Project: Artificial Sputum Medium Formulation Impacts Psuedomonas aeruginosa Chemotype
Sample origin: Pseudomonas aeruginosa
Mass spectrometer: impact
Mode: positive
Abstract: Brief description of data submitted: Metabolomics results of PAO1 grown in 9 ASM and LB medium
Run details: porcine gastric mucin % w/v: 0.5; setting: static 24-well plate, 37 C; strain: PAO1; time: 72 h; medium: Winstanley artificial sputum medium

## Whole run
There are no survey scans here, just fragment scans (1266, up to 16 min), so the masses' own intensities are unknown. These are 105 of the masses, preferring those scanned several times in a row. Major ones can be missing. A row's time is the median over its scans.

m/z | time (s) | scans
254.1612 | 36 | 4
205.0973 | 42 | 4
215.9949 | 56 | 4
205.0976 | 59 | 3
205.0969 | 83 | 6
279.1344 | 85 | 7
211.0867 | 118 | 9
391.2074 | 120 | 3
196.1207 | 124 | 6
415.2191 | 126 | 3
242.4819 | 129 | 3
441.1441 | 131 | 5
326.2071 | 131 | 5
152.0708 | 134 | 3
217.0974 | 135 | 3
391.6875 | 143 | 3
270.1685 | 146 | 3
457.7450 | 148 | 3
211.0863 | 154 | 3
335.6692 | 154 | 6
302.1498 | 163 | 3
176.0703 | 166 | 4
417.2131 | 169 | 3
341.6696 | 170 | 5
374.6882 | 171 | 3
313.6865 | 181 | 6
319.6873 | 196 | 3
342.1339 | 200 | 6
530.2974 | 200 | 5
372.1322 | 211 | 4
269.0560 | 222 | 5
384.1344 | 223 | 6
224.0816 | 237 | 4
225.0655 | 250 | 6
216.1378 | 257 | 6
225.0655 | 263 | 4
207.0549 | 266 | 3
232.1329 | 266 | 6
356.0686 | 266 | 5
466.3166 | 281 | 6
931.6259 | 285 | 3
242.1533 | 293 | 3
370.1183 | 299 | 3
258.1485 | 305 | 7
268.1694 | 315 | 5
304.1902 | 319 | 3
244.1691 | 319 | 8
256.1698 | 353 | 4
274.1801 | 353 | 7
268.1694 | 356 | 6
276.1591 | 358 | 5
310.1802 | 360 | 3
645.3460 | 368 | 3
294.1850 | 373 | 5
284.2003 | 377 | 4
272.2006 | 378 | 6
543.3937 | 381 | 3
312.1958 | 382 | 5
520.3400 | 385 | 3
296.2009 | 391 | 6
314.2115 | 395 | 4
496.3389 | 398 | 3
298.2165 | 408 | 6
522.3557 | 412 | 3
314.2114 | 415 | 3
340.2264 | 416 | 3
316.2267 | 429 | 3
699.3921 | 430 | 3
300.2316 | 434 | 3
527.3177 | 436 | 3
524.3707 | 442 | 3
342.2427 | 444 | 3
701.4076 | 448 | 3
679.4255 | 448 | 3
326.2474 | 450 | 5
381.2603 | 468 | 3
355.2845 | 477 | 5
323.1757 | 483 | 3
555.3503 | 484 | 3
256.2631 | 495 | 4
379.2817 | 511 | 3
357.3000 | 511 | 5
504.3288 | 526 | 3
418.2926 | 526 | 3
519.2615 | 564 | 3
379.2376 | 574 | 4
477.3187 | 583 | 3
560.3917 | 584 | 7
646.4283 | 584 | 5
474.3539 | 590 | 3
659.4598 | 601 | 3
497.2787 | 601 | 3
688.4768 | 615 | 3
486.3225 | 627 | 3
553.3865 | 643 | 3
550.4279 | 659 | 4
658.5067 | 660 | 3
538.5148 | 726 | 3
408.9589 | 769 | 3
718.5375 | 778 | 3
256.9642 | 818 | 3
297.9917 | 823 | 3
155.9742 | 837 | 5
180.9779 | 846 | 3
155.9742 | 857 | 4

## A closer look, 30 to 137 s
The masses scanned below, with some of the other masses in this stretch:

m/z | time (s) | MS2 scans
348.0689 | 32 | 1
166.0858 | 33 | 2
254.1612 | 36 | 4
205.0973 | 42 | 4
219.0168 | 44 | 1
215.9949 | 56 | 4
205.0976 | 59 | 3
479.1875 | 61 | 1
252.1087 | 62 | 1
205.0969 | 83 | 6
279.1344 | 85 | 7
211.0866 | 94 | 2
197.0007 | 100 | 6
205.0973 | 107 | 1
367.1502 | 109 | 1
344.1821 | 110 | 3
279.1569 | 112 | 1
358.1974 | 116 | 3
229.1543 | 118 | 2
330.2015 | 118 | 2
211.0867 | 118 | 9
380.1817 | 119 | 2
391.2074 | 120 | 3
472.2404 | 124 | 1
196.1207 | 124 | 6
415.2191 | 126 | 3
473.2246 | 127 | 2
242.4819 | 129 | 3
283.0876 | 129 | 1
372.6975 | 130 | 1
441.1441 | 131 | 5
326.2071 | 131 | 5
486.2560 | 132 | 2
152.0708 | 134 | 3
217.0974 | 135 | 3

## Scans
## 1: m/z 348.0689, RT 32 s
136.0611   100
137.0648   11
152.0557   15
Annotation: [M+H]+ of C10H14N5O7P; probably 3'-AMP, Nc1ncnc2c1ncn2C1OC(CO)C(OP(=O)(O)O)C1O or a near isomer. Estimated probability 0.85. Class: Purine nucleotides.
Structure candidates for C10H14N5O7P [M+H]+, most likely first: 3'-AMP, Nc1ncnc2c1ncn2C1OC(CO)C(OP(=O)(O)O)C1O 0.42; 2'-Adenylic acid, Nc1ncnc2c1ncn2C1OC(CO)C(O)C1OP(=O)(O)O 0.14; adenosine 5'-monophosphate, Nc1ncnc2c1ncn2C1OC(COP(=O)(O)O)C(O)C1O 0.05; something else 0.39

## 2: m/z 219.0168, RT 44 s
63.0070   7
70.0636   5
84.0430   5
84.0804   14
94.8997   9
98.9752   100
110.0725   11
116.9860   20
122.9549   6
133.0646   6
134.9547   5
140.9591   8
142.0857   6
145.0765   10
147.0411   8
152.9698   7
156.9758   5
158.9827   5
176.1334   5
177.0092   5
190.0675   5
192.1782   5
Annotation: Reads as inorganic or metal-containing ion. A better scan would help confirm this. Estimated probability 0.78.

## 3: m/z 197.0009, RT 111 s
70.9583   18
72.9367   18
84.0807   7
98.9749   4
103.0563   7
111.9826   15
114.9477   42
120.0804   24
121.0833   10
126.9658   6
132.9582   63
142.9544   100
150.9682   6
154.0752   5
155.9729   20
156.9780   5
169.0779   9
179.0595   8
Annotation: Reads as inorganic or metal-containing ion. Estimated probability 0.80.

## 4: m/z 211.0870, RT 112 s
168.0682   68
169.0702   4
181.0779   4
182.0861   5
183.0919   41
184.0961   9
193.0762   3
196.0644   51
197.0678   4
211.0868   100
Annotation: C13H11N2O+; most likely C13H10N2O as [M+H]+. No structure assigned. A better scan would help confirm this. Estimated probability 0.80.
Assigned peaks: m/z 168.0682 C11H8N2+•; m/z 183.0919 C12H11N2+; m/z 193.0762 C13H9N2+; m/z 211.0868 C13H11N2O+ precursor
Structure candidates, most likely first: Pyocyanin, C[n+]1c2ccccc2nc2c([O-])cccc21 as [M+H]+ 0.29; C[n+]1c2ccccc2nc2cc(O)ccc21 as [M]+ 0.08; something else 0.63

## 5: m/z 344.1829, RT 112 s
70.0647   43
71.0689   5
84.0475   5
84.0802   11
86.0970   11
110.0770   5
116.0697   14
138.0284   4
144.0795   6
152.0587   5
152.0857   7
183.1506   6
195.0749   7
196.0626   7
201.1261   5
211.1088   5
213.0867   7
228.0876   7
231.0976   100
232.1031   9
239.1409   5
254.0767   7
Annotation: Best ion formula, uncertain: C18H27NNaO4+. A better scan would help confirm this. Estimated probability 0.74.
Assigned peaks: m/z 70.0647 C4H8N+; m/z 84.0802 C5H10N+; m/z 86.0970 C5H12N+; m/z 116.0697 C5H10NO2+; m/z 144.0795 C10H10N+; m/z 211.1088 C13H16NaO+; m/z 231.0976 C12H16NaO3+; m/z 239.1409 C15H20NaO+

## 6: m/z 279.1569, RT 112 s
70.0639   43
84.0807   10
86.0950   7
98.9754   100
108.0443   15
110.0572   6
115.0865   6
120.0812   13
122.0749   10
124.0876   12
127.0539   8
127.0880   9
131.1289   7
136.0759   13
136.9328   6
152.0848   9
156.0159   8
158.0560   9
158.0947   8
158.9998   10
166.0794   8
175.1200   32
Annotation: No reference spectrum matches. No formula scored well. Fragments with one fitting formula: 131.1289 C5H15N4+, 120.0812 C8H10N+, 115.0865 C5H11N2O+, 84.0807 C5H10N+.

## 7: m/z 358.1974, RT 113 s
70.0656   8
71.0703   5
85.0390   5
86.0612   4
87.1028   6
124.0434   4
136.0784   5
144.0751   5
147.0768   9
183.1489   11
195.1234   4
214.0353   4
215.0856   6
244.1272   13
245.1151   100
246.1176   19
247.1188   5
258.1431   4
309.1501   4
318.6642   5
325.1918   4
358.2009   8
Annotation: Tentatively Ile-Pro-Glu, CCC(C)C(N)C(=O)N1CCCC1C(=O)NC(CCC(=O)O)C(=O)O or a related isomer (C16H27N3O6, [M+H]+). Estimated probability 0.50.
Assigned peaks: m/z 70.0656 C4H8N+; m/z 85.0390 C3H5N2O+; m/z 147.0768 C5H11N2O3+; m/z 183.1489 C10H19N2O+; m/z 195.1234 C8H19O5+; m/z 214.0353 C8H8NO6+; m/z 244.1272 C10H18N3O4+; m/z 245.1151 C13H15N3O2+•; m/z 258.1431 C11H20N3O4+; m/z 358.2009 C16H28N3O6+ precursor
Structure candidates for C16H27N3O6 [M+H]+, most likely first: Ile-Pro-Glu, CCC(C)C(N)C(=O)N1CCCC1C(=O)NC(CCC(=O)O)C(=O)O 0.15; Leu-Pro-Glu, CC(C)CC(N)C(=O)N1CCCC1C(=O)NC(CCC(=O)O)C(=O)O 0.10; CCC(C)C(N)C(=O)N1CCCC1C(=O)NC(CC(=O)O)C(=O)OC (in silico) 0.04; CCC(C)C(N)C(=O)N1CCCC1C(=O)NC(C(=O)O)C(C)C(=O)O (in silico) 0.04; something else 0.67

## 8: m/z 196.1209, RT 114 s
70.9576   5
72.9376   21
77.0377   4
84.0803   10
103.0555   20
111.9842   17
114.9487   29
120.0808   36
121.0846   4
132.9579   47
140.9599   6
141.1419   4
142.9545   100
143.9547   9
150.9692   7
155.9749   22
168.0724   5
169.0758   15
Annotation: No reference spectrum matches. No formula scored well. Fragments with one fitting formula: 120.0808 C8H10N+. Commonly read as 120.0808 (phenylalanine immonium), though other structures fit.

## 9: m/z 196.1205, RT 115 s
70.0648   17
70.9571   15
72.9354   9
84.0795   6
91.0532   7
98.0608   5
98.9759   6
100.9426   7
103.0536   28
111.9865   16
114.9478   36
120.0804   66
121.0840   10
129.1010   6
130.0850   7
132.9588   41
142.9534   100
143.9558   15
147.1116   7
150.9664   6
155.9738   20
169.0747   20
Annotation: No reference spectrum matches. No formula scored well. Fragments with one fitting formula: 120.0804 C8H10N+. Commonly read as 120.0804 (phenylalanine immonium), though other structures fit.

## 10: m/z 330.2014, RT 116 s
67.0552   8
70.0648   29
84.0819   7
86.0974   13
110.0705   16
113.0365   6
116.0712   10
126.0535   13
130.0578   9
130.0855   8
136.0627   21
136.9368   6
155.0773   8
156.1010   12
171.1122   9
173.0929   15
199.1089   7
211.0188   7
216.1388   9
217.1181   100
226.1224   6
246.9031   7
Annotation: Best ion formula, uncertain: C15H28N3O5+. Estimated probability 0.66.
Assigned peaks: m/z 67.0552 C5H7+; m/z 70.0648 C4H8N+; m/z 86.0974 C5H12N+; m/z 110.0705 C5H8N3+; m/z 116.0712 C5H10NO2+; m/z 130.0855 C6H12NO2+; m/z 136.0627 C7H8N2O+•; m/z 156.1010 C8H14NO2+; m/z 171.1122 C8H15N2O2+; m/z 173.0929 C7H13N2O3+; m/z 216.1388 C14H18NO+; m/z 217.1181 C9H17N2O4+
Structure candidates for C15H27N3O5 [M+H]+, most likely first: Ile-Pro-Thr, CCC(C)C(N)C(=O)N1CCCC1C(=O)NC(C(=O)O)C(C)O 0.34; Leu-Pro-Thr, CC(C)CC(N)C(=O)N1CCCC1C(=O)NC(C(=O)O)C(C)O 0.07; something else 0.59

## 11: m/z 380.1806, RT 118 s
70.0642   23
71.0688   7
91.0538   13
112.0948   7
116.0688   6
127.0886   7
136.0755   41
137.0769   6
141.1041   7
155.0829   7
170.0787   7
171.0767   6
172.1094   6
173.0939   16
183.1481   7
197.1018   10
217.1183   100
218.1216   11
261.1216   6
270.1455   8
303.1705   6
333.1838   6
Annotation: Appears at about the same time as scan 7, and the two masses fit one molecule, C16H27N3O6, as [M+H]+ there and [M+Na]+ here. The ion is then C16H27N3NaO6+.
Assigned peaks: m/z 70.0642 C4H8N+; m/z 91.0538 C7H7+; m/z 136.0755 C8H10NO+; m/z 170.0787 C6H13NNaO3+; m/z 172.1094 C10H15NNa+; m/z 173.0939 C10H14NaO+; m/z 183.1481 C10H19N2O+; m/z 197.1018 C7H17O6+

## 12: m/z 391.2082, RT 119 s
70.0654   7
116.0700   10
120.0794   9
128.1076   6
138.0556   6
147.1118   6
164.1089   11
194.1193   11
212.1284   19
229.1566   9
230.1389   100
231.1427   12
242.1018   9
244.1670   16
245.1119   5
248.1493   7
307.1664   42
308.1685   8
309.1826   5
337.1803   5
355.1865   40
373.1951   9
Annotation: C17H31N2O8+; most likely C17H30N2O8 as [M+H]+. No structure assigned. Estimated probability 0.88. Class: Carboxylic acids and derivatives. A better scan would help confirm this.
Assigned peaks: m/z 70.0654 C4H8N+; m/z 116.0700 C5H10NO2+; m/z 128.1076 C7H14NO+; m/z 138.0556 C7H8NO2+; m/z 147.1118 C6H15N2O2+; m/z 212.1284 C11H18NO3+; m/z 230.1389 C11H20NO4+; m/z 242.1018 C11H16NO5+; m/z 245.1119 C10H17N2O5+; m/z 248.1493 C11H22NO5+; m/z 307.1664 C16H23N2O4+; m/z 355.1865 C17H27N2O6+; m/z 373.1951 C17H29N2O7+

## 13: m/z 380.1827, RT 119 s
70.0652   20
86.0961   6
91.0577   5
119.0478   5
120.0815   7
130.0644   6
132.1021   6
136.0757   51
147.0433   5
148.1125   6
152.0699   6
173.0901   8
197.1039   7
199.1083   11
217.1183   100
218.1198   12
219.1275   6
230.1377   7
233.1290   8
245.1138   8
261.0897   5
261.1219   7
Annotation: Appears at about the same time as scan 7, and together they fit one molecule, C16H27N3O6, as [M+H]+ there and [M+Na]+ here. From this scan alone: Best ion formula, uncertain: C18H26N3O6+. Estimated probability 0.56.
Assigned peaks: m/z 70.0652 C4H8N+; m/z 86.0961 C5H12N+; m/z 120.0815 C8H10N+; m/z 130.0644 C9H8N+; m/z 132.1021 C6H14NO2+; m/z 136.0757 C8H10NO+; m/z 147.0433 C9H7O2+; m/z 148.1125 C10H14N+; m/z 152.0699 C8H10NO2+; m/z 199.1083 C9H15N2O3+; m/z 217.1183 C9H17N2O4+; m/z 230.1377 C11H20NO4+; m/z 233.1290 C13H17N2O2+; m/z 245.1138 C10H17N2O5+; m/z 261.1219 C14H17N2O3+
Structure candidates for C18H25N3O6 [M+H]+, most likely first: Tyr-Thr-Pro, CC(O)C(NC(=O)C(N)Cc1ccc(O)cc1)C(=O)N1CCCC1C(=O)O 0.21; Tyr-Pro-Thr, CC(O)C(NC(=O)C1CCCN1C(=O)C(N)Cc1ccc(O)cc1)C(=O)O 0.10; something else 0.69

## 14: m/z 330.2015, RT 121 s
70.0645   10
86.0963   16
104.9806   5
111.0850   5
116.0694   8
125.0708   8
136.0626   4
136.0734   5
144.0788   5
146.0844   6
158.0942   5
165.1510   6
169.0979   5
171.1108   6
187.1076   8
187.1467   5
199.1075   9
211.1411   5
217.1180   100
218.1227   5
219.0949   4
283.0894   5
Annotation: Best ion formula, uncertain: C15H28N3O5+. Estimated probability 0.60.
Assigned peaks: m/z 70.0645 C4H8N+; m/z 86.0963 C5H12N+; m/z 116.0694 C5H10NO2+; m/z 125.0708 C6H9N2O+; m/z 169.0979 C8H13N2O2+; m/z 187.1076 C8H15N2O3+; m/z 187.1467 C14H19+; m/z 199.1075 C9H15N2O3+; m/z 217.1180 C9H17N2O4+
Structure candidates for C15H27N3O5 [M+H]+, most likely first: Ile-Pro-Thr, CCC(C)C(N)C(=O)N1CCCC1C(=O)NC(C(=O)O)C(C)O 0.23; Leu-Pro-Thr, CC(C)CC(N)C(=O)N1CCCC1C(=O)NC(C(=O)O)C(C)O 0.07; CCC(C)C(N)C(=O)N1CCCC1C(=O)NC(CO)C(=O)OC (in silico) 0.03; something else 0.67

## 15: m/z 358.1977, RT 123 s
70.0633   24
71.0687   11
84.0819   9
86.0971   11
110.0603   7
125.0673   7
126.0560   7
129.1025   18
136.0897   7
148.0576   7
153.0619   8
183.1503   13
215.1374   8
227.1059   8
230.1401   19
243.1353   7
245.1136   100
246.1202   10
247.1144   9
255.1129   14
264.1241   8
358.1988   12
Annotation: C16H28N3O6+; most likely C16H27N3O6 as [M+H]+. No structure assigned. Estimated probability 0.75.
Assigned peaks: m/z 86.0971 C5H12N+; m/z 110.0603 C6H8NO+; m/z 129.1025 C6H13N2O+; m/z 215.1374 C10H19N2O3+; m/z 227.1059 C15H15O2+; m/z 230.1401 C14H18N2O+•; m/z 245.1136 C10H17N2O5+; m/z 255.1129 C15H15N2O2+; m/z 264.1241 C14H18NO4+; m/z 358.1988 C16H28N3O6+ precursor
Structure candidates for C16H27N3O6 [M+H]+, most likely first: Ile-Pro-Glu, CCC(C)C(N)C(=O)N1CCCC1C(=O)NC(CCC(=O)O)C(=O)O 0.12; Leu-Pro-Glu, CC(C)CC(N)C(=O)N1CCCC1C(=O)NC(CCC(=O)O)C(=O)O 0.08; CCC(C)C(N)C(=O)N1CCCC1C(=O)NC(CC(=O)O)C(=O)OC (in silico) 0.04; CCC(C)C(N)C(=O)N1CCCC1C(=O)NC(C(=O)O)C(C)C(=O)O (in silico) 0.03; CCC(C)C(N)C(=O)N1CCCC1C(=O)NC(CC(=O)OC)C(=O)O (in silico) 0.03; something else 0.70

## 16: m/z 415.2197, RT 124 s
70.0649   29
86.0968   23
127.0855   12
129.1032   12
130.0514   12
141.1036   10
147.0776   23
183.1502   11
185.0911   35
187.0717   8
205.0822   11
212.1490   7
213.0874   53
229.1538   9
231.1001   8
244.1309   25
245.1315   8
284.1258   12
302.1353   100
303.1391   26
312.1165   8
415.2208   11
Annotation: C18H31N4O7+; most likely C18H30N4O7 as [M+H]+. No structure assigned. Estimated probability 0.89.
Assigned peaks: m/z 70.0649 C4H8N+; m/z 86.0968 C5H12N+; m/z 127.0855 C6H11N2O+; m/z 130.0514 C8H6N2+•; m/z 185.0911 C8H13N2O3+; m/z 187.0717 C7H11N2O4+; m/z 205.0822 C7H13N2O5+; m/z 213.0874 C9H13N2O4+; m/z 229.1538 C11H21N2O3+; m/z 302.1353 C12H20N3O6+; m/z 312.1165 C13H18N3O6+; m/z 415.2208 C18H31N4O7+ precursor
Structure candidates for C18H30N4O7 [M+H]+, most likely first: CCC(C)C(N)C(=O)N1CCCC1C(=O)NC(CC(=O)O)C(=O)NC(C)C(=O)O (in silico) 0.11; CC(C)CC(N)C(=O)N1CCCC1C(=O)NC(CC(=O)O)C(=O)NC(C)C(=O)O (in silico) 0.06; something else 0.83

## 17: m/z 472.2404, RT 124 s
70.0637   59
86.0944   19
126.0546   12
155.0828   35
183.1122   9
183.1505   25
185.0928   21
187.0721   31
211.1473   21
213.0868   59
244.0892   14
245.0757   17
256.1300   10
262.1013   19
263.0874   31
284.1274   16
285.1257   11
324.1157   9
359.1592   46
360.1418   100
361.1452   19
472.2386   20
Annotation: Best ion formula, uncertain: C20H34N5O8+. Estimated probability 0.56.
Assigned peaks: m/z 126.0546 C6H8NO2+; m/z 183.1122 C9H15N2O2+; m/z 185.0928 C8H13N2O3+; m/z 187.0721 C7H11N2O4+; m/z 211.1473 C16H19+; m/z 213.0868 C9H13N2O4+; m/z 245.0757 C9H13N2O6+; m/z 262.1013 C9H16N3O6+; m/z 263.0874 C9H15N2O7+; m/z 284.1274 C17H18NO3+; m/z 324.1157 C9H18N5O8+; m/z 359.1592 C19H23N2O5+; m/z 472.2386 C20H34N5O8+ precursor

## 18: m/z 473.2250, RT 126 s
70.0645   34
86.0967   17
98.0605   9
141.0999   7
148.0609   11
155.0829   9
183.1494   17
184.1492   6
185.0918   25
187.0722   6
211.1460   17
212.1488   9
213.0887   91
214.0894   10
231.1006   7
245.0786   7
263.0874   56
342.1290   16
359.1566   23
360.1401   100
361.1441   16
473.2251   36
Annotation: C20H33N4O9+; most likely C20H32N4O9 as [M+H]+. No structure assigned. Estimated probability 0.83.
Assigned peaks: m/z 70.0645 C4H8N+; m/z 86.0967 C5H12N+; m/z 98.0605 C5H8NO+; m/z 148.0609 C5H10NO4+; m/z 183.1494 C10H19N2O+; m/z 185.0918 C8H13N2O3+; m/z 187.0722 C7H11N2O4+; m/z 213.0887 C12H11N3O+•; m/z 231.1006 C14H15O3+; m/z 263.0874 C9H15N2O7+; m/z 342.1290 C14H20N3O7+; m/z 359.1566 C14H23N4O7+; m/z 360.1401 C14H22N3O8+; m/z 473.2251 C20H33N4O9+ precursor
Structure candidates for C20H32N4O9 [M+H]+, most likely first: CCC(C)C(N)C(=O)N1CCCC1C(=O)NC(CC(=O)O)C(=O)NC(CCC(=O)O)C(=O)O (in silico) 0.11; CC(C)CC(N)C(=O)N1CCCC1C(=O)NC(CC(=O)O)C(=O)NC(CCC(=O)O)C(=O)O (in silico) 0.06; something else 0.83

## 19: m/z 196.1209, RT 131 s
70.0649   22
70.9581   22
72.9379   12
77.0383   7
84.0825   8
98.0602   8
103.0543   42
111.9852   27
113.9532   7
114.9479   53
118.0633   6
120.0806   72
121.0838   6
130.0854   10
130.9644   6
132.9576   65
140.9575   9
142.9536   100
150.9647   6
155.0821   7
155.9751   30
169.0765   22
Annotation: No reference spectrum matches. No formula scored well. Fragments with one fitting formula: 120.0806 C8H10N+. Commonly read as 120.0806 (phenylalanine immonium), though other structures fit.

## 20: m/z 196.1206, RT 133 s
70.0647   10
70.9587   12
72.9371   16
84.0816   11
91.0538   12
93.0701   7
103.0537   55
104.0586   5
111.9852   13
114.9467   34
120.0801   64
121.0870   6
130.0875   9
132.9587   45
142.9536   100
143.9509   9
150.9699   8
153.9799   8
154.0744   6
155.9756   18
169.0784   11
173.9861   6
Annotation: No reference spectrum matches. No formula scored well. Fragments with one fitting formula: 120.0801 C8H10N+. Commonly read as 120.0801 (phenylalanine immonium), though other structures fit.

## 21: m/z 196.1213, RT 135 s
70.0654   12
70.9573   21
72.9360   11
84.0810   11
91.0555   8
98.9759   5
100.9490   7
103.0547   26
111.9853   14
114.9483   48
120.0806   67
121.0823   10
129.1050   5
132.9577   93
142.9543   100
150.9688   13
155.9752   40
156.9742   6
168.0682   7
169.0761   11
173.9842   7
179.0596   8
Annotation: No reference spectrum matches. No formula scored well. Fragments with one fitting formula: 120.0806 C8H10N+. Commonly read as 120.0806 (phenylalanine immonium), though other structures fit.

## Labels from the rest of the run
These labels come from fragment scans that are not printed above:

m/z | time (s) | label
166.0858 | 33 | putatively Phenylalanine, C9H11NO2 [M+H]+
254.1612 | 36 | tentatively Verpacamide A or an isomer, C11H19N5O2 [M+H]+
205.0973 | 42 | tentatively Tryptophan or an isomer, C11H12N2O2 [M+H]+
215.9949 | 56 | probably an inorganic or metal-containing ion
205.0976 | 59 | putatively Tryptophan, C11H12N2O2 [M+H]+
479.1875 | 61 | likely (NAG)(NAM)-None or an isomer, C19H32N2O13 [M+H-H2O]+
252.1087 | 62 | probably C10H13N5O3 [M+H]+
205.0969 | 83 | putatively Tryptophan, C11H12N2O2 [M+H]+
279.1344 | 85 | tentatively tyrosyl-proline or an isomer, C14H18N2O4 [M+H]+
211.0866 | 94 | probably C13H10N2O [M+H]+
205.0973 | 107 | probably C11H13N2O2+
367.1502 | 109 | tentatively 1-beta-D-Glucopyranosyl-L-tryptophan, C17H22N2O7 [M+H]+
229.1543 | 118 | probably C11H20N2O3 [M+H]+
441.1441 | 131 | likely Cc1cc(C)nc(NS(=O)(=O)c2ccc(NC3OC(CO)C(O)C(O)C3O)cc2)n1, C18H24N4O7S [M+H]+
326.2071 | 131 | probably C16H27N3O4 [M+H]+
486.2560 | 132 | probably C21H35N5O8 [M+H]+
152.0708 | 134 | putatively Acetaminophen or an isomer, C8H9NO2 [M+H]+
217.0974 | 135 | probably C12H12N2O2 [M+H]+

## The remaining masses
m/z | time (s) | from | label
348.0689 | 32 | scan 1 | likely 3'-AMP or an isomer, C10H14N5O7P [M+H]+
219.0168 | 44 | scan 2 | probably an inorganic or metal-containing ion
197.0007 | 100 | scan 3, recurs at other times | probably an inorganic or metal-containing ion (perhaps background, or a peak's tail)
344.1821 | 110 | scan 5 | tentatively C18H27NNaO4+
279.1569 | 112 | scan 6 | unlabelled
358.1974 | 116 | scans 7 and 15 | tentatively Ile-Pro-Glu or an isomer, C16H27N3O6 [M+H]+
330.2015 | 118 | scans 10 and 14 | tentatively C15H28N3O5+
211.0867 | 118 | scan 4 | probably C13H10N2O [M+H]+
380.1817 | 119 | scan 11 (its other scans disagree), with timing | probably [M+Na]+ of the molecule that gives 358.1974 (tentatively Ile-Pro-Glu or an isomer)
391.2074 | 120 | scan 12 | probably C17H30N2O8 [M+H]+
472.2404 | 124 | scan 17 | tentatively C20H34N5O8+
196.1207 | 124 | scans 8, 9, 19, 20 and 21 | unlabelled
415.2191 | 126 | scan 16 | probably C18H30N4O7 [M+H]+
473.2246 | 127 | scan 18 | probably C20H32N4O9 [M+H]+
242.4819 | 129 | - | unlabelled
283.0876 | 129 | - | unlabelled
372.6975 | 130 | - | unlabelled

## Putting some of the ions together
- At 116 s, 2 masses probably come from one molecule, tentatively Ile-Pro-Glu or an isomer (C16H27N3O6): 358.1974 [M+H]+ and 380.1817 [M+Na]+.